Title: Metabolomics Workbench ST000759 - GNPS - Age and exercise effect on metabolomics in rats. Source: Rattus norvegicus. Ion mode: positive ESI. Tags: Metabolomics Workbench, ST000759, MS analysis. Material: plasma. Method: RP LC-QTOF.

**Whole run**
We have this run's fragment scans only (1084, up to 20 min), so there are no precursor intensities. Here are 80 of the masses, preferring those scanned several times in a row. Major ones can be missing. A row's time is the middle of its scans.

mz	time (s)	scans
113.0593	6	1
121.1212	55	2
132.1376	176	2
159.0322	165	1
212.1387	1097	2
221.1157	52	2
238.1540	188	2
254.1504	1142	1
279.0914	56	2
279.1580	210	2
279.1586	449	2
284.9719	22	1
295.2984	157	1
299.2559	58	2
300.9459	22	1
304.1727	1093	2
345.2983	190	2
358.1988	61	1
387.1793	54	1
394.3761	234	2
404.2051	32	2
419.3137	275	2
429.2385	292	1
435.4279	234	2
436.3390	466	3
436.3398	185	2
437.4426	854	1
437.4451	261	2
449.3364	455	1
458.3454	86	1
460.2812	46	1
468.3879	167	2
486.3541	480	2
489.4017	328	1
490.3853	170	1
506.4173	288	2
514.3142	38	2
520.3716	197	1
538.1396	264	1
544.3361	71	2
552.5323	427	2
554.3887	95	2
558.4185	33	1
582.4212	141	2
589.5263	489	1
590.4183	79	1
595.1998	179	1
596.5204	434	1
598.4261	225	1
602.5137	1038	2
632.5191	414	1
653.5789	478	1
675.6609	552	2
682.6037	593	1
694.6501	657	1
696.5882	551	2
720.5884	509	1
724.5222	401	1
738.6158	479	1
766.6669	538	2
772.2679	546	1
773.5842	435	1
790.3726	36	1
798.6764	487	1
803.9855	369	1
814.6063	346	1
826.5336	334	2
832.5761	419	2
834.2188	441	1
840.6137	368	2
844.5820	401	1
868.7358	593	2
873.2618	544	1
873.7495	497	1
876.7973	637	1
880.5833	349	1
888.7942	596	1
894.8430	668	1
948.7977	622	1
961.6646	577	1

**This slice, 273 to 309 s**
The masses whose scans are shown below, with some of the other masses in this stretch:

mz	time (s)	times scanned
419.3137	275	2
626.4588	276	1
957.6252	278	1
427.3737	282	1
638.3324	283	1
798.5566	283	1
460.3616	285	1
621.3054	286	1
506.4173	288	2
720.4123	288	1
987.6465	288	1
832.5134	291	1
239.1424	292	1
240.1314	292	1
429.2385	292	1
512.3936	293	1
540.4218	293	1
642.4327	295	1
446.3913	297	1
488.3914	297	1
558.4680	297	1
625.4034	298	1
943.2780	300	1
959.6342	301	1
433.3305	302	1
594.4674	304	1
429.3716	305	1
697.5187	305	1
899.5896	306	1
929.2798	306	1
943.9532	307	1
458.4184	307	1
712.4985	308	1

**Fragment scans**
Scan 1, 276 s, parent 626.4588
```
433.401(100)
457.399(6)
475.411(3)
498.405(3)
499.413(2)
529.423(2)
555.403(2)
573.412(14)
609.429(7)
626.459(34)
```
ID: C35H64NO8+; most likely C35H60O8 as [M+NH4]+. No structure assigned.
Ranked candidates for C35H60O8 [M+NH4]+: CCCCCCCCCCCCCCCCCCCCCCCc1cc(O)cc(OC2OC(C(=O)O)C(O)C(O)C2O)c1 (in silico) (0.14); CCCCCCCCCCCCCCCCCCCCCc1cc(OC)c(C)c(OC2OC(C(=O)O)C(O)C(O)C2O)c1 (in silico) (0.03); something else (0.83)
Peaks: 626.459 precursor; 573.412 C35H57O6+ loss of 2 H2O + NH3; 433.401 C29H53O2+

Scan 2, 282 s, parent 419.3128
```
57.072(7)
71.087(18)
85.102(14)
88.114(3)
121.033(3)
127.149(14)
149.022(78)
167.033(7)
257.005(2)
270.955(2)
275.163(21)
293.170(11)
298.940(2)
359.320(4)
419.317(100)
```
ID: C26H43O4+; most likely C26H42O4 as [M+H]+. No structure assigned. This scan alone may not settle the call.
Ranked candidates for C26H42O4 [M+H]+: Diisononyl phthalate, CC(C)CCCCCCOC(=O)c1ccccc1C(=O)OCCCCCCC(C)C (0.19); bis(4,5-dimethylheptyl) benzene-1,2-dicarboxylate, CCC(C)C(C)CCCOC(=O)c1ccccc1C(=O)OCCCC(C)C(C)CC (0.05); Bis(3,5,5-trimethylhexyl) phthalate, CC(CCOC(=O)c1ccccc1C(=O)OCCC(C)CC(C)(C)C)CC(C)(C)C (0.04); something else (0.72)
Peaks: 419.317 precursor; 275.163 C17H23O3+; 167.033 C8H7O4+; 149.022 C8H5O3+; 85.102 C6H13+

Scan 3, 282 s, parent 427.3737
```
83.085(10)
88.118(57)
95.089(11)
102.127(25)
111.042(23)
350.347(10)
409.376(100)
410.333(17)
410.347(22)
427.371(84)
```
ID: Neutral losses: NH3 to 410.347. Fragments with one fitting formula: 102.127 C6H16N+, 83.085 C6H11+.

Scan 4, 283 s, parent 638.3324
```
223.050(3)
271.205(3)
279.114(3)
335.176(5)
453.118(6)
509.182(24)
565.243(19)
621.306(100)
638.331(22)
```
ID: Ion formula probably C33H54NO7P2+.
Ranked candidates for C33H50O7P2 [M+NH4]+: CC(C)(C)c1ccc(OP2OCC3(CO2)COP(=O)(Oc2ccc(C(C)(C)C)cc2C(C)(C)C)OC3)c(C(C)(C)C)c1 (0.39); something else (0.61)
Peaks: 638.331 precursor; 621.306 C33H51O7P2+ loss of NH3; 509.182 C25H35O7P2+

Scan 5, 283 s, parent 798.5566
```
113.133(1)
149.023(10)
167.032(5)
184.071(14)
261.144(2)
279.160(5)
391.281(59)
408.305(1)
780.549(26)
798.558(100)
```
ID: Ion formula probably C44H81NO9P+. This scan alone may not settle the call.

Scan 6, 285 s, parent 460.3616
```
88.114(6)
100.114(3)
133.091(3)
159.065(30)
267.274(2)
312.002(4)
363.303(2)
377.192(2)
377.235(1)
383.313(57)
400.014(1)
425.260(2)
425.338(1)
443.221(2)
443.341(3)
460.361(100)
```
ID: Ion formula probably C25H50NO6+.
Peaks: 460.361 precursor; 383.313 C23H43O4+ loss of C2H7NO2; 159.065 C7H11O4+

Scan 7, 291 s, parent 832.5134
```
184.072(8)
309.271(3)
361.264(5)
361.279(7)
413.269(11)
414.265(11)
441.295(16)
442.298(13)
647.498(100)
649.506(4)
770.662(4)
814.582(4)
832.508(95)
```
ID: The ion is C46H75NO10P+.

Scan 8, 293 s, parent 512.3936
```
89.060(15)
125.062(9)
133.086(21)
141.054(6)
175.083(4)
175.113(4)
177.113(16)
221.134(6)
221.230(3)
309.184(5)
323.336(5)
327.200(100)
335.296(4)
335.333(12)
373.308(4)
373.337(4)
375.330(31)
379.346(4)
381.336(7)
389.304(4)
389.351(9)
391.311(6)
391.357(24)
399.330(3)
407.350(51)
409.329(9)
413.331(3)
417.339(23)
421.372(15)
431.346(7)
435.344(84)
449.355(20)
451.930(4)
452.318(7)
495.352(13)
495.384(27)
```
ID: The ion is C29H54NO6+. This scan alone may not settle the call.

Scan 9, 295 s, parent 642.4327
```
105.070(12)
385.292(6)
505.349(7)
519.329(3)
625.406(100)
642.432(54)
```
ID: Ion formula probably C38H60NO7+.
Ranked candidates for C38H56O7 [M+NH4]+: CCCCCCCCCCCCCCCC(=O)OCC(O)C1OC(c2ccc(C)cc2)OC2COC(c3ccc(C)cc3)OC21 (in silico) (0.10); something else (0.90)
Peaks: 642.432 precursor; 625.406 C38H57O7+ loss of NH3; 505.349 C30H49O6+; 385.292 C22H41O5+; 105.070 C8H9+

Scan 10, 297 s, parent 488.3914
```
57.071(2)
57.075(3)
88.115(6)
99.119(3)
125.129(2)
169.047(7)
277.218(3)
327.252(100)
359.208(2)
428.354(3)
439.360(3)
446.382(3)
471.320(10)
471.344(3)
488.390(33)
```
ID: Ion formula probably C27H54NO6+.
Peaks: 488.390 precursor; 327.252 C19H35O4+

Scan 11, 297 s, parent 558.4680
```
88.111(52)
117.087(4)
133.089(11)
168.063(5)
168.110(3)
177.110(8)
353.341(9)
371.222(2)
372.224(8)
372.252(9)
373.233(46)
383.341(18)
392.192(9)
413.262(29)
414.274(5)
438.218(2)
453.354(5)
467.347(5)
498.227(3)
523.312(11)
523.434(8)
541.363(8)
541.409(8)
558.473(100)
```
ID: Neutral losses: H2O + NH3 to 523.434. Fragments with one fitting formula: 88.111 C5H14N+.

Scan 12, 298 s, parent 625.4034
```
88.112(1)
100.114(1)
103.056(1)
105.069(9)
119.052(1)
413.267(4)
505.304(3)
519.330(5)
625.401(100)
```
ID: Fragments with one fitting formula: 105.069 C8H9+, 88.112 C5H14N+.

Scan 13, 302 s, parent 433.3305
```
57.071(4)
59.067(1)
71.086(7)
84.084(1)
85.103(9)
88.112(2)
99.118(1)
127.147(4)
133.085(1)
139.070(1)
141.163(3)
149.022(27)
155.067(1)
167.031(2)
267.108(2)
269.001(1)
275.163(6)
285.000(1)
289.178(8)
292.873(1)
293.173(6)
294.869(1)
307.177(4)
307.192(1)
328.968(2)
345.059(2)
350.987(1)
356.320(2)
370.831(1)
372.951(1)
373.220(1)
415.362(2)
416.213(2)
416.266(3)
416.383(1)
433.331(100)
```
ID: C27H45O4+; most likely C27H44O4 as [M+H]+. No structure assigned. Likely class: Benzene and substituted derivatives.
Peaks: 433.331 precursor; 293.173 C17H25O4+; 289.178 C18H25O3+; 275.163 C17H23O3+; 149.022 C8H5O3+; 141.163 C10H21+; 127.147 C9H19+; 71.086 C5H11+; 57.071 C4H9+

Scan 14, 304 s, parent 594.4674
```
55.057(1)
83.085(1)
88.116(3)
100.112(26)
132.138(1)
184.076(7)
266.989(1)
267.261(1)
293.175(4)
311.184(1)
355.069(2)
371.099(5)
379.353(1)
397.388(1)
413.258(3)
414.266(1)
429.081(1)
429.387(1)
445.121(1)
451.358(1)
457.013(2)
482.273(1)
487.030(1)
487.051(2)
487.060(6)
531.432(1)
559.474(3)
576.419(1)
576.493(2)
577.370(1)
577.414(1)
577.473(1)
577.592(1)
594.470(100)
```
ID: Formula candidates: C35H64NO6+, score 0.11. Fragments with one fitting formula: 100.112 C6H14N+, 83.085 C6H11+.

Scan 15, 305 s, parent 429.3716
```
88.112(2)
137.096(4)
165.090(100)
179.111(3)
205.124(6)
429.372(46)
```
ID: C29H49O2+; most likely C29H48O2 as [M+H]+. No structure assigned.
Ranked candidates for C29H48O2 [M+H]+: Cc1c(C)c2c(c(C)c1O)CCC(C)(C=CCC(C)CCCC(C)CCCC(C)C)O2 (0.19); Cc1c(C)c2c(c(C)c1O)CCC(C)(CCCC(C)CCCC(C)CCC1CC1C)O2 (0.05); C=C(C)C(CCC(C)CCCC(C)C)CCC1(C)CCc2c(C)c(O)c(C)c(C)c2O1 (0.04); CCCCCCCCCCCCCC=CCC1(C)CCc2c(C)c(O)c(C)c(C)c2O1 (0.03); something else (0.69)
Peaks: 429.372 precursor; 165.090 C10H13O2+; 137.096 C9H13O+

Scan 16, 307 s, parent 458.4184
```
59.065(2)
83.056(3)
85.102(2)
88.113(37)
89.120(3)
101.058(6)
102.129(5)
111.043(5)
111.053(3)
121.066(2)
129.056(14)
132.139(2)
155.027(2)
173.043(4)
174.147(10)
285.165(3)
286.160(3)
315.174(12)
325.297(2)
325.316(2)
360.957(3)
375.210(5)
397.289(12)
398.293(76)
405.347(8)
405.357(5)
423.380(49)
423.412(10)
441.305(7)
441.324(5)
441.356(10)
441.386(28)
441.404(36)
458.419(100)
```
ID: The ion is C27H56NO4+. This scan alone may not settle the call.

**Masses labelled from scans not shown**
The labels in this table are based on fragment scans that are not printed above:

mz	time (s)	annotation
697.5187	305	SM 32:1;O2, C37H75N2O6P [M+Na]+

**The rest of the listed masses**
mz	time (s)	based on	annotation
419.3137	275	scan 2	probably C26H42O4 [M+H]+
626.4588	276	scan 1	probably C35H60O8 [M+NH4]+
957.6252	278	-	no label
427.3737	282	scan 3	no label
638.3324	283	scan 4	tentatively C33H54NO7P2+
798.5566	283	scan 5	tentatively C44H81NO9P+
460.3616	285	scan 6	tentatively C25H50NO6+
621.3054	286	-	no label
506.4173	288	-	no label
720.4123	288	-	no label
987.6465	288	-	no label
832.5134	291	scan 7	probably C46H75NO10P+
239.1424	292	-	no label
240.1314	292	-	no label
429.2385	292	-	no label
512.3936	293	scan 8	probably C29H54NO6+
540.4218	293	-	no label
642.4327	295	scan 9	tentatively C38H60NO7+
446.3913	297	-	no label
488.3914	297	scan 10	tentatively C27H54NO6+
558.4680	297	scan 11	no label
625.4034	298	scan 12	no label
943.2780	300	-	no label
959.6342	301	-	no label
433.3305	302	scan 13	probably C27H44O4 [M+H]+
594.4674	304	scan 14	no label
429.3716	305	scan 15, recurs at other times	probably C29H48O2 [M+H]+ (perhaps background, or a peak's tail)
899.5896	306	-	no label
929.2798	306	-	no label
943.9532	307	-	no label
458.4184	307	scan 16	probably C27H56NO4+
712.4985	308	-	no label